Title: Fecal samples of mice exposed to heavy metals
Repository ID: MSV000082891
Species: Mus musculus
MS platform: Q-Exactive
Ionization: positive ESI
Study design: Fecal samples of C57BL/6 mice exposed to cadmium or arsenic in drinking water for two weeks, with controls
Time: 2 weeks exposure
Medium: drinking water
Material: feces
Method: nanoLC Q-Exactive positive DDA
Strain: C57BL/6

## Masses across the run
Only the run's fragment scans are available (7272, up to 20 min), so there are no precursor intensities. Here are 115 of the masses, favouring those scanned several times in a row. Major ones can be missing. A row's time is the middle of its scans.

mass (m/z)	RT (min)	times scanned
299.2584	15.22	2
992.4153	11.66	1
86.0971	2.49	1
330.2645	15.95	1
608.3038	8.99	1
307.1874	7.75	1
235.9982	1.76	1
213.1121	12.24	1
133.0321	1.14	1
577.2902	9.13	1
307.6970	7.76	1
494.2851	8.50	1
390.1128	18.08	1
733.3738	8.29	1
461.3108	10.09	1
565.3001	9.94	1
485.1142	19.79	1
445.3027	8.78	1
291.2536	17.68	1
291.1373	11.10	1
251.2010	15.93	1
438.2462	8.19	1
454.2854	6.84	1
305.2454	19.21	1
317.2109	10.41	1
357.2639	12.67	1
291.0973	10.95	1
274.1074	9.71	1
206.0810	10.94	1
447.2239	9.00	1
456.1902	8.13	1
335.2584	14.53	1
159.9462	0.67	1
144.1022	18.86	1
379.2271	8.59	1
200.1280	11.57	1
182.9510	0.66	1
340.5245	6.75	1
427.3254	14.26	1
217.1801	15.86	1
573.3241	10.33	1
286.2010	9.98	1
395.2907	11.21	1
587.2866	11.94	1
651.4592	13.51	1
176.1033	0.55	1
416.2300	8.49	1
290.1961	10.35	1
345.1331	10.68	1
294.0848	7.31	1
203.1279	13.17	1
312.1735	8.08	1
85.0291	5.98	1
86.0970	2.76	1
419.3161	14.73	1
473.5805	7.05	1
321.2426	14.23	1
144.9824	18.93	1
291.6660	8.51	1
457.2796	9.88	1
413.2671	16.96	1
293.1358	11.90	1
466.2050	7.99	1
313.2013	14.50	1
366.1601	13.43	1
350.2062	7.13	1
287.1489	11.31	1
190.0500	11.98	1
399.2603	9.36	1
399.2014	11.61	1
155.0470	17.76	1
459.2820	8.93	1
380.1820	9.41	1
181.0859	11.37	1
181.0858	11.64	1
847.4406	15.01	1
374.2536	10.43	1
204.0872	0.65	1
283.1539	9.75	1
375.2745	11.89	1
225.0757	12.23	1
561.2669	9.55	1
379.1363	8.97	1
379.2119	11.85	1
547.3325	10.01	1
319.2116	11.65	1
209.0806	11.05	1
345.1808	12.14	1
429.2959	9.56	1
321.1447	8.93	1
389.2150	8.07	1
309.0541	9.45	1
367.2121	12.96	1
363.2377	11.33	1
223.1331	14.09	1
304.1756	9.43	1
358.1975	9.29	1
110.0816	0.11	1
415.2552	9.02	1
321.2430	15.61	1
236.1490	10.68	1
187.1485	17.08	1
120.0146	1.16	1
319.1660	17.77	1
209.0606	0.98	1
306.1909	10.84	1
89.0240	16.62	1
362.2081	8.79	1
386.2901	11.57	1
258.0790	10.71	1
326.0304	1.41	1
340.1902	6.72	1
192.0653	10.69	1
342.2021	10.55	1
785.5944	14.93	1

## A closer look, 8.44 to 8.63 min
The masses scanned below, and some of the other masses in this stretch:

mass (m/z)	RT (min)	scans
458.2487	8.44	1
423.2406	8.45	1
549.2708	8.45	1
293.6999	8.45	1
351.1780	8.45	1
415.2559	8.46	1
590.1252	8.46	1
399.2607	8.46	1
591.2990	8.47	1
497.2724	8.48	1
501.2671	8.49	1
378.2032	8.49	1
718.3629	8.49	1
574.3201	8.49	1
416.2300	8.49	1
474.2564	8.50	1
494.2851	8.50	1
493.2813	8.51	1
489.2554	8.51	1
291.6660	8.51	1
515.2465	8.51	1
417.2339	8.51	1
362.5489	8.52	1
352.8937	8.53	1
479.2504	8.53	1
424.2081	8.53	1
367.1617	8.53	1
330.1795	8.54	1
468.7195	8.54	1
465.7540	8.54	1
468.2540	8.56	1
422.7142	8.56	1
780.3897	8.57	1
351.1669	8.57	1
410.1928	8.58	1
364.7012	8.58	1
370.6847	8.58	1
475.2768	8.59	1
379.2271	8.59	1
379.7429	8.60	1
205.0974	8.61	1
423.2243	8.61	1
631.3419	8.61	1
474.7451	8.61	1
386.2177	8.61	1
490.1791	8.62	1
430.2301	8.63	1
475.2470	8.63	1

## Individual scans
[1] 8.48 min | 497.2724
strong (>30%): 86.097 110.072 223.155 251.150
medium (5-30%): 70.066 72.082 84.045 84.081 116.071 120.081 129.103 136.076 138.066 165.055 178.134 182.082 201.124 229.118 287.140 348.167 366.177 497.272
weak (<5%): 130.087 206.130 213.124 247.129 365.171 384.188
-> C22H37N6O7+; most likely C22H36N6O7 as [M+H]+. No structure assigned. Confidence 1.00. Class: Polypeptides.
Fragment ions: m/z 70.066 C4H8N+; m/z 72.082 C4H10N+; m/z 84.045 C4H6NO+; m/z 84.081 C5H10N+; m/z 86.097 C5H12N+; m/z 110.072 C5H8N3+; m/z 116.071 C5H10NO2+; m/z 120.081 C8H10N+; m/z 129.103 C6H13N2O+; m/z 130.087 C6H12NO2+; m/z 136.076 C8H10NO+; m/z 138.066 C6H8N3O+; m/z 165.055 C9H9O3+; m/z 178.134 C10H16N3+; m/z 182.082 C9H12NO3+; m/z 201.124 C9H17N2O3+; m/z 206.130 C11H16N3O+; m/z 213.124 C10H17N2O3+; m/z 229.118 C10H17N2O4+; m/z 247.129 C10H19N2O5+; m/z 287.140 C16H19N2O3+; m/z 348.167 C16H22N5O4+; m/z 366.177 C16H24N5O5+; m/z 384.188 C16H26N5O6+; m/z 497.272 C22H37N6O7+ (precursor)

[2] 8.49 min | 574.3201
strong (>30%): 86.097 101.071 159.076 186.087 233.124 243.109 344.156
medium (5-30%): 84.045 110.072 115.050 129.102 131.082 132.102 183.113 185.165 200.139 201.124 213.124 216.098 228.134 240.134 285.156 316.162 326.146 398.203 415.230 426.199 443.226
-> C24H44N7O9+; most likely C24H43N7O9 as [M+H]+. No structure assigned. Confidence 0.99.
Fragment ions: m/z 84.045 C4H6NO+; m/z 86.097 C5H12N+; m/z 101.071 C4H9N2O+; m/z 110.072 C5H8N3+; m/z 115.050 C4H7N2O2+; m/z 129.102 C6H13N2O+; m/z 131.082 C5H11N2O2+; m/z 132.102 C6H14NO2+; m/z 159.076 C6H11N2O3+; m/z 183.113 C9H15N2O2+; m/z 185.165 C10H21N2O+; m/z 186.087 C7H12N3O3+; m/z 200.139 C9H18N3O2+; m/z 201.124 C9H17N2O3+; m/z 213.124 C10H17N2O3+; m/z 216.098 C8H14N3O4+; m/z 228.134 C10H18N3O3+; m/z 344.156 C13H22N5O6+; m/z 415.230 C17H31N6O6+; m/z 426.199 C18H28N5O7+; m/z 443.226 C18H31N6O7+

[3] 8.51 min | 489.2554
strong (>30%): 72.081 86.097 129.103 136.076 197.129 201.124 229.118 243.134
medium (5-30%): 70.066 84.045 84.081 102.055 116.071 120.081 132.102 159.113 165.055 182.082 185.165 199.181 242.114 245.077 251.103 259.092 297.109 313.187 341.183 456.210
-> C21H37N4O9+; most likely C21H36N4O9 as [M+H]+. No structure assigned. Confidence 0.95.
Possible structures for C21H36N4O9 [M+H]+ (probability): 0.09 CC(C)CC(NC(=O)C(CCC(=O)O)NC(=O)C(CCC(=O)O)NC(=O)C(N)C(C)C)C(=O)O (in silico); 0.03 CCC(C)C(NC(=O)C(CCC(=O)O)NC(=O)C(CCC(=O)O)NC(=O)C(N)C(C)C)C(=O)O (in silico); 0.88 none of these
Fragment ions: m/z 70.066 C4H8N+; m/z 72.081 C4H10N+; m/z 84.045 C4H6NO+; m/z 84.081 C5H10N+; m/z 86.097 C5H12N+; m/z 102.055 C4H8NO2+; m/z 116.071 C5H10NO2+; m/z 120.081 C8H10N+; m/z 129.103 C6H13N2O+; m/z 132.102 C6H14NO2+; m/z 136.076 C8H10NO+; m/z 159.113 C7H15N2O2+; m/z 165.055 C9H9O3+; m/z 182.082 C9H12NO3+; m/z 185.165 C10H21N2O+; m/z 197.129 C10H17N2O2+; m/z 199.181 C11H23N2O+; m/z 201.124 C9H17N2O3+; m/z 229.118 C10H17N2O4+; m/z 242.114 C10H16N3O4+; m/z 243.134 C11H19N2O4+; m/z 245.077 C9H13N2O6+; m/z 251.103 C12H15N2O4+; m/z 259.092 C10H15N2O6+; m/z 297.109 C13H17N2O6+

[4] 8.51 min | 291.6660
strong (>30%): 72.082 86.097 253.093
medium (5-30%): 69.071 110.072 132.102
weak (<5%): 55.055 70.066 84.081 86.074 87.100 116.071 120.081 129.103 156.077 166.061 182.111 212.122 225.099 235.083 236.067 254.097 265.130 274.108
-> Fragments with one fitting formula: 86.097 C5H12N+, 72.082 C4H10N+, 69.071 C5H9+. No formula scored well. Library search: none.

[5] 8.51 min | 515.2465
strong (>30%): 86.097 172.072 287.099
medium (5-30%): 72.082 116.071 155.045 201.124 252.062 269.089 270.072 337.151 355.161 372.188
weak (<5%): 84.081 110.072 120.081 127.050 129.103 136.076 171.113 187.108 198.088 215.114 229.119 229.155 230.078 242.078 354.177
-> C21H35N6O9+; most likely C21H34N6O9 as [M+H]+. No structure assigned. Confidence 0.95.
Fragment ions: m/z 72.082 C4H10N+; m/z 84.081 C5H10N+; m/z 86.097 C5H12N+; m/z 116.071 C5H10NO2+; m/z 127.050 C5H7N2O2+; m/z 129.103 C6H13N2O+; m/z 155.045 C6H7N2O3+; m/z 172.072 C6H10N3O3+; m/z 201.124 C9H17N2O3+; m/z 215.114 C8H15N4O3+; m/z 229.155 C11H21N2O3+; m/z 230.078 C8H12N3O5+; m/z 252.062 C10H10N3O5+; m/z 270.072 C10H12N3O6+; m/z 287.099 C10H15N4O6+; m/z 355.161 C15H23N4O6+; m/z 372.188 C15H26N5O6+

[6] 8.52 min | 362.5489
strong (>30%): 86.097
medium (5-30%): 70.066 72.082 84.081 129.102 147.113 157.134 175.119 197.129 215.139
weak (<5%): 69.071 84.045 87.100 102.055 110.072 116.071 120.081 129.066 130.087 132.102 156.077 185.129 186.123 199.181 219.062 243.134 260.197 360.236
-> Fragments with one fitting formula: 147.113 C6H15N2O2+, 86.097 C5H12N+, 84.081 C5H10N+, 72.082 C4H10N+, 70.066 C4H8N+. No formula scored well. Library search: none.

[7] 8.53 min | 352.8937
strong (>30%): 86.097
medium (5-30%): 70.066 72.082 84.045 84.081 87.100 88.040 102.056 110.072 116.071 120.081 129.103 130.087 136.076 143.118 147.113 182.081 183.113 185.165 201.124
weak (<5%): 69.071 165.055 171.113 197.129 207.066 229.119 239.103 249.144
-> Fragments with one fitting formula: 147.113 C6H15N2O2+, 120.081 C8H10N+, 116.071 C5H10NO2+, 110.072 C5H8N3+, 102.056 C4H8NO2+, 88.040 C3H6NO2+, 86.097 C5H12N+, 84.081 C5H10N+, 84.045 C4H6NO+, 72.082 C4H10N+, 70.066 C4H8N+. No formula scored well. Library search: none.

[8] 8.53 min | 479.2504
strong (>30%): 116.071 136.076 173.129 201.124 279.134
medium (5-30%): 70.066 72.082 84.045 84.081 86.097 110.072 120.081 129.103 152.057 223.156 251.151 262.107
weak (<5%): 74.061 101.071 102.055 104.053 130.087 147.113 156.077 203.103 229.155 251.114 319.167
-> C23H35N4O7+; most likely C23H34N4O7 as [M+H]+. No structure assigned. Confidence 0.97.
Fragment ions: m/z 70.066 C4H8N+; m/z 72.082 C4H10N+; m/z 74.061 C3H8NO+; m/z 84.045 C4H6NO+; m/z 84.081 C5H10N+; m/z 86.097 C5H12N+; m/z 101.071 C4H9N2O+; m/z 102.055 C4H8NO2+; m/z 110.072 C5H8N3+; m/z 116.071 C5H10NO2+; m/z 120.081 C8H10N+; m/z 129.103 C6H13N2O+; m/z 136.076 C8H10NO+; m/z 173.129 C8H17N2O2+; m/z 201.124 C9H17N2O3+; m/z 229.155 C11H21N2O3+; m/z 279.134 C14H19N2O4+

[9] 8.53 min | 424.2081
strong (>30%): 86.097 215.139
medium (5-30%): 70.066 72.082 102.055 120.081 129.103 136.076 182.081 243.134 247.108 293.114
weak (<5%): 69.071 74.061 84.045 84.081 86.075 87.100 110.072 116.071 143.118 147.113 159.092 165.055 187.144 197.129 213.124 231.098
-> [M+H]+ of C20H29N3O7; a weak lead is Glu-Leu-Tyr, CC(C)CC(NC(=O)C(N)CCC(=O)O)C(=O)NC(Cc1ccc(O)cc1)C(=O)O or something close to it. Confidence 0.52. Class: Polypeptides.
Possible structures for C20H29N3O7 [M+H]+ (probability): 0.07 Glu-Leu-Tyr, CC(C)CC(NC(=O)C(N)CCC(=O)O)C(=O)NC(Cc1ccc(O)cc1)C(=O)O; 0.05 Leu-Glu-Tyr, CC(C)CC(N)C(=O)NC(CCC(=O)O)C(=O)NC(Cc1ccc(O)cc1)C(=O)O; 0.04 Glu-Ile-Tyr, CCC(C)C(NC(=O)C(N)CCC(=O)O)C(=O)NC(Cc1ccc(O)cc1)C(=O)O; 0.03 Ile-Glu-Tyr, CCC(C)C(N)C(=O)NC(CCC(=O)O)C(=O)NC(Cc1ccc(O)cc1)C(=O)O; 0.81 none of these
Fragment ions: m/z 70.066 C4H8N+; m/z 72.082 C4H10N+; m/z 84.081 C5H10N+; m/z 86.097 C5H12N+; m/z 102.055 C4H8NO2+; m/z 120.081 C8H10N+; m/z 129.103 C6H13N2O+; m/z 136.076 C8H10NO+; m/z 182.081 C9H12NO3+; m/z 215.139 C10H19N2O3+; m/z 243.134 C11H19N2O4+; m/z 247.108 C13H15N2O3+; m/z 293.114 C14H17N2O5+

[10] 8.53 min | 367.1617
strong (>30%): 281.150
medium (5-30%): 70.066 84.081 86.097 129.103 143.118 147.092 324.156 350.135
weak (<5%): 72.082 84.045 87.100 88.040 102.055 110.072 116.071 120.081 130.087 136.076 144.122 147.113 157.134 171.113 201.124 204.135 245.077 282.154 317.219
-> Ion formula probably C16H23N4O6+. Confidence 0.81.
Fragment ions: m/z 70.066 C4H8N+; m/z 72.082 C4H10N+; m/z 84.081 C5H10N+; m/z 86.097 C5H12N+; m/z 116.071 C5H10NO2+; m/z 120.081 C8H10N+; m/z 129.103 C6H13N2O+; m/z 143.118 C7H15N2O+; m/z 147.092 C9H11N2+; m/z 281.150 C14H21N2O4+; m/z 324.156 C15H22N3O5+; m/z 350.135 C16H20N3O6+

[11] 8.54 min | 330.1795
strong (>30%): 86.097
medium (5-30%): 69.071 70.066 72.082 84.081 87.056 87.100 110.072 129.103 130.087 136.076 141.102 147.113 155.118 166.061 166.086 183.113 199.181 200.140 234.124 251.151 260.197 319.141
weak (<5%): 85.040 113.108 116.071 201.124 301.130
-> Fragments with one fitting formula: 147.113 C6H15N2O2+, 110.072 C5H8N3+, 87.056 C3H7N2O+, 86.097 C5H12N+, 84.081 C5H10N+, 72.082 C4H10N+, 70.066 C4H8N+, 69.071 C5H9+. No formula scored well. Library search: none.

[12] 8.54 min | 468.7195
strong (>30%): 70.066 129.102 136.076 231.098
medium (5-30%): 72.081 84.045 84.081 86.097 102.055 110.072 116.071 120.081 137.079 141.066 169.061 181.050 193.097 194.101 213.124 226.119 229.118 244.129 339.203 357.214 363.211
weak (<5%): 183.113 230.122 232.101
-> Fragments with one fitting formula: 169.061 C7H9N2O3+, 141.066 C6H9N2O2+, 120.081 C8H10N+, 116.071 C5H10NO2+, 110.072 C5H8N3+, 102.055 C4H8NO2+, 86.097 C5H12N+, 84.081 C5H10N+, 84.045 C4H6NO+, 72.081 C4H10N+, 70.066 C4H8N+. No formula scored well. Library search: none.

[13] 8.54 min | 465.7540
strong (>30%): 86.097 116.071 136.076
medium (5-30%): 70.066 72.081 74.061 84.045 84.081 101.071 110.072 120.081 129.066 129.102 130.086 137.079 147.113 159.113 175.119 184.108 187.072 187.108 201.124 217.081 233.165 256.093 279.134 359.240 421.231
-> Fragments with one fitting formula: 147.113 C6H15N2O2+, 129.066 C5H9N2O2+, 120.081 C8H10N+, 116.071 C5H10NO2+, 110.072 C5H8N3+, 101.071 C4H9N2O+, 86.097 C5H12N+, 84.081 C5H10N+, 84.045 C4H6NO+, 74.061 C3H8NO+, 72.081 C4H10N+, 70.066 C4H8N+. No formula scored well. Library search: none.

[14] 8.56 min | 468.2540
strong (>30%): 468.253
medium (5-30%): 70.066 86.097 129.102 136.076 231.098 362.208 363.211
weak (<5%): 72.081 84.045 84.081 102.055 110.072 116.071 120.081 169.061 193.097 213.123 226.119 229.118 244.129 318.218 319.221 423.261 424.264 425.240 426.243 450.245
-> Losses from the precursor: H2O to 450.245, C2H2O to 426.243. Fragments with one fitting formula: 169.061 C7H9N2O3+, 120.081 C8H10N+, 116.071 C5H10NO2+, 110.072 C5H8N3+, 102.055 C4H8NO2+, 86.097 C5H12N+, 84.081 C5H10N+, 84.045 C4H6NO+, 72.081 C4H10N+, 70.066 C4H8N+. Ranked ion formulas (unconfirmed): C23H38N3O5S+, score 0.42. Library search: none.

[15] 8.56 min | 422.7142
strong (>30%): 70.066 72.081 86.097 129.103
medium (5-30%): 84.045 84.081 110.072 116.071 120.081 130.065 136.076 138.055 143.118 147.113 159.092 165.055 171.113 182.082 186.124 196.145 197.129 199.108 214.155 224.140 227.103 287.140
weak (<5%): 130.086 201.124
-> Fragments with one fitting formula: 159.092 C10H11N2+, 147.113 C6H15N2O2+, 130.065 C9H8N+, 120.081 C8H10N+, 116.071 C5H10NO2+, 110.072 C5H8N3+, 86.097 C5H12N+, 84.081 C5H10N+, 84.045 C4H6NO+, 72.081 C4H10N+, 70.066 C4H8N+. No formula scored well. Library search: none.

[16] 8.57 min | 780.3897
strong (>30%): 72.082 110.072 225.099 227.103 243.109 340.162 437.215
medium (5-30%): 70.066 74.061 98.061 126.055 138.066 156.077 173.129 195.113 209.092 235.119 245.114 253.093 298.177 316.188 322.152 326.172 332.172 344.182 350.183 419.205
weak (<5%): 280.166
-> Ion formula probably C34H54N9O12+. Confidence 0.69.
Possible structures for C34H53N9O12 [M+H]+ (probability): 0.16 CC(=O)NC(C(=O)NC(C(=O)NC(C(=O)N1CCCC1C(=O)N1CCCC1C(=O)NC(Cc1cnc[nH]1)C(=O)NC(CO)C(=O)O)C(C)C)C(C)O)C(C)O (in silico); 0.84 none of these
Fragment ions: m/z 70.066 C4H8N+; m/z 72.082 C4H10N+; m/z 74.061 C3H8NO+; m/z 98.061 C5H8NO+; m/z 110.072 C5H8N3+; m/z 126.055 C6H8NO2+; m/z 138.066 C6H8N3O+; m/z 156.077 C6H10N3O2+; m/z 173.129 C8H17N2O2+; m/z 195.113 C10H15N2O2+; m/z 209.092 C10H13N2O3+; m/z 227.103 C10H15N2O4+; m/z 280.166 C14H22N3O3+; m/z 298.177 C14H24N3O4+; m/z 326.172 C15H24N3O5+

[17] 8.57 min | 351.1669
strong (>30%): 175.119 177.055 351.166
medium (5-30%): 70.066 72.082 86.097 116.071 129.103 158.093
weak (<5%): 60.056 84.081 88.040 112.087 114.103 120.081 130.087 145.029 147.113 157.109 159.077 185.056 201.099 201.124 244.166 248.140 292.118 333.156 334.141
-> C16H23N4O5+; most likely C16H22N4O5 as [M+H]+. No structure assigned. Confidence 0.91.
Possible structures for C16H22N4O5 [M+H]+ (probability): 0.20 COc1cc(C=CC(=O)NC(CCCNC(=N)N)C(=O)O)ccc1O (in silico); 0.06 COc1ccc(C=CC(=O)NC(CCCN=C(N)N)C(=O)O)cc1O; 0.74 none of these
Fragment ions: m/z 70.066 C4H8N+; m/z 72.082 C4H10N+; m/z 84.081 C5H10N+; m/z 86.097 C5H12N+; m/z 116.071 C5H10NO2+; m/z 129.103 C6H13N2O+; m/z 145.029 C9H5O2+; m/z 158.093 C6H12N3O2+; m/z 175.119 C6H15N4O2+; m/z 177.055 C10H9O3+; m/z 351.166 C16H23N4O5+ (precursor)

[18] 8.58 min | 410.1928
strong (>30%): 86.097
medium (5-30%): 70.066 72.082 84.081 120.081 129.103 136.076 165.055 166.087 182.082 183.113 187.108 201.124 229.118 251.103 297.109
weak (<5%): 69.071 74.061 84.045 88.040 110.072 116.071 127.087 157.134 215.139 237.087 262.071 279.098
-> [M+H]+ of C19H27N3O7; a weak lead is Ile-Asp-Tyr, CCC(C)C(N)C(=O)NC(CC(=O)O)C(=O)NC(Cc1ccc(O)cc1)C(=O)O or something close to it. Confidence 0.52. Class: Polypeptides.
Possible structures for C19H27N3O7 [M+H]+ (probability): 0.37 Ile-Asp-Tyr, CCC(C)C(N)C(=O)NC(CC(=O)O)C(=O)NC(Cc1ccc(O)cc1)C(=O)O; 0.08 Leu-Asp-Tyr, CC(C)CC(N)C(=O)NC(CC(=O)O)C(=O)NC(Cc1ccc(O)cc1)C(=O)O; 0.55 none of these
Fragment ions: m/z 69.071 C5H9+; m/z 70.066 C4H8N+; m/z 72.082 C4H10N+; m/z 74.061 C3H8NO+; m/z 84.081 C5H10N+; m/z 86.097 C5H12N+; m/z 120.081 C8H10N+; m/z 129.103 C6H13N2O+; m/z 136.076 C8H10NO+; m/z 165.055 C9H9O3+; m/z 166.087 C9H12NO2+; m/z 182.082 C9H12NO3+; m/z 183.113 C9H15N2O2+; m/z 187.108 C8H15N2O3+; m/z 201.124 C9H17N2O3+; m/z 229.118 C10H17N2O4+; m/z 251.103 C12H15N2O4+; m/z 297.109 C13H17N2O6+

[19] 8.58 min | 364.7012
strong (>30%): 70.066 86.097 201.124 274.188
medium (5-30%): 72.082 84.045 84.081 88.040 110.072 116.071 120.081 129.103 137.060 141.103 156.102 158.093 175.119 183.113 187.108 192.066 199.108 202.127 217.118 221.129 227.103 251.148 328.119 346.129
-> Fragments with one fitting formula: 158.093 C6H12N3O2+, 120.081 C8H10N+, 116.071 C5H10NO2+, 110.072 C5H8N3+, 88.040 C3H6NO2+, 86.097 C5H12N+, 84.081 C5H10N+, 84.045 C4H6NO+, 72.082 C4H10N+, 70.066 C4H8N+. No formula scored well. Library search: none.

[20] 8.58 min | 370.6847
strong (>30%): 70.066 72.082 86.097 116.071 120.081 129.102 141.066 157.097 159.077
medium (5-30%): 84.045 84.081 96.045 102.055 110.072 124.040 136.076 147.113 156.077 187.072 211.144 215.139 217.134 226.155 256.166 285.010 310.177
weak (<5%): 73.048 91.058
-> Fragments with one fitting formula: 159.077 C6H11N2O3+, 156.077 C6H10N3O2+, 147.113 C6H15N2O2+, 141.066 C6H9N2O2+, 120.081 C8H10N+, 116.071 C5H10NO2+, 110.072 C5H8N3+, 102.055 C4H8NO2+, 96.045 C5H6NO+, 86.097 C5H12N+, 84.081 C5H10N+, 84.045 C4H6NO+, 72.082 C4H10N+, 70.066 C4H8N+. No formula scored well. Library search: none.

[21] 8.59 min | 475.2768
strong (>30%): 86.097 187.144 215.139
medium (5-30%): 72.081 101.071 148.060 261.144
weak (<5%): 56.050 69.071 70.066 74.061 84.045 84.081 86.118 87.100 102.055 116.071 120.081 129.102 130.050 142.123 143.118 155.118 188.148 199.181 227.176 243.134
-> Ion formula probably C21H39N4O8+. Confidence 0.90.
Fragment ions: m/z 70.066 C4H8N+; m/z 72.081 C4H10N+; m/z 86.097 C5H12N+; m/z 101.071 C4H9N2O+; m/z 148.060 C5H10NO4+; m/z 187.144 C9H19N2O2+; m/z 215.139 C10H19N2O3+; m/z 261.144 C11H21N2O5+

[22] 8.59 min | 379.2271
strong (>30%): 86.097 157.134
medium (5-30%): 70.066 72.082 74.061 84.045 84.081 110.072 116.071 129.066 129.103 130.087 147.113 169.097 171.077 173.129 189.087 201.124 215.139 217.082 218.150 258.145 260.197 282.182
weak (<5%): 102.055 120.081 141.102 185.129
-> Fragments with one fitting formula: 171.077 C7H11N2O3+, 147.113 C6H15N2O2+, 129.066 C5H9N2O2+, 116.071 C5H10NO2+, 110.072 C5H8N3+, 86.097 C5H12N+, 84.081 C5H10N+, 84.045 C4H6NO+, 74.061 C3H8NO+, 72.082 C4H10N+, 70.066 C4H8N+. Ranked ion formulas (unconfirmed): C17H35N2O5S+, score 0.12. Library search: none.

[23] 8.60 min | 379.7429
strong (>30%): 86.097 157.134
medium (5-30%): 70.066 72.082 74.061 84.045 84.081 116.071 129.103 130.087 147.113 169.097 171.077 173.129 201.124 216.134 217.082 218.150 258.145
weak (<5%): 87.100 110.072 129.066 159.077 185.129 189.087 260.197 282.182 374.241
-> Fragments with one fitting formula: 171.077 C7H11N2O3+, 147.113 C6H15N2O2+, 116.071 C5H10NO2+, 86.097 C5H12N+, 84.081 C5H10N+, 84.045 C4H6NO+, 74.061 C3H8NO+, 72.082 C4H10N+, 70.066 C4H8N+. No formula scored well. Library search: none.

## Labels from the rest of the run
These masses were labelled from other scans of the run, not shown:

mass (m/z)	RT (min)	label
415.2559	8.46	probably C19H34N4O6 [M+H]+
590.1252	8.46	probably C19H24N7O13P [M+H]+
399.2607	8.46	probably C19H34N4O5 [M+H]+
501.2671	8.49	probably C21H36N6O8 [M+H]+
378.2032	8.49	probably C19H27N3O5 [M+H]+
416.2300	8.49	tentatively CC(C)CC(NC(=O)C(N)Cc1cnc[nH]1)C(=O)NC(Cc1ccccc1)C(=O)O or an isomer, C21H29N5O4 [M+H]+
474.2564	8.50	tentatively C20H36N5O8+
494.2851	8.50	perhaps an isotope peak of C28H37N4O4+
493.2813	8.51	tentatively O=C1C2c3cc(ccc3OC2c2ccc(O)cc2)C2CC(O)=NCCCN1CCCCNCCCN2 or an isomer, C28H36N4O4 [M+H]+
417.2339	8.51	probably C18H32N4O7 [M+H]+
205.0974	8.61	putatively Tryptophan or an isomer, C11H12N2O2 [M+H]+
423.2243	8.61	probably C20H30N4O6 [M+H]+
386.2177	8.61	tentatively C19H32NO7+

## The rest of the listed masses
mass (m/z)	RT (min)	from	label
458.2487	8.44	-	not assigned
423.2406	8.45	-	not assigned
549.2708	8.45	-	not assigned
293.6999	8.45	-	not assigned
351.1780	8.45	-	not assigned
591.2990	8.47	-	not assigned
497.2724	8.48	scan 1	probably C22H36N6O7 [M+H]+
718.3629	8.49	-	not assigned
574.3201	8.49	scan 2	probably C24H43N7O9 [M+H]+
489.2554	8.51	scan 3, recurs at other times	probably C21H36N4O9 [M+H]+ (perhaps background, or a peak's tail)
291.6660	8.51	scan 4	not assigned
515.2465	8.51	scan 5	probably C21H34N6O9 [M+H]+
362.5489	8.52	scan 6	not assigned
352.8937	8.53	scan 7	not assigned
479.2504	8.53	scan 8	probably C23H34N4O7 [M+H]+
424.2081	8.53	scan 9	tentatively Glu-Leu-Tyr or an isomer, C20H29N3O7 [M+H]+
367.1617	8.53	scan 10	tentatively C16H23N4O6+
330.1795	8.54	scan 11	not assigned
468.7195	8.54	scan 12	not assigned
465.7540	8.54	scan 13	not assigned
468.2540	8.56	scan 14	not assigned
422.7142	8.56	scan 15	not assigned
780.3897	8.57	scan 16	tentatively C34H54N9O12+
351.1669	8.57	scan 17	probably C16H22N4O5 [M+H]+
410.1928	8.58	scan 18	tentatively Ile-Asp-Tyr or an isomer, C19H27N3O7 [M+H]+
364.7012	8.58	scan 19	not assigned
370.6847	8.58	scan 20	not assigned
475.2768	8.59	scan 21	tentatively C21H39N4O8+
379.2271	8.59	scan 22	not assigned
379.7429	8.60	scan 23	not assigned
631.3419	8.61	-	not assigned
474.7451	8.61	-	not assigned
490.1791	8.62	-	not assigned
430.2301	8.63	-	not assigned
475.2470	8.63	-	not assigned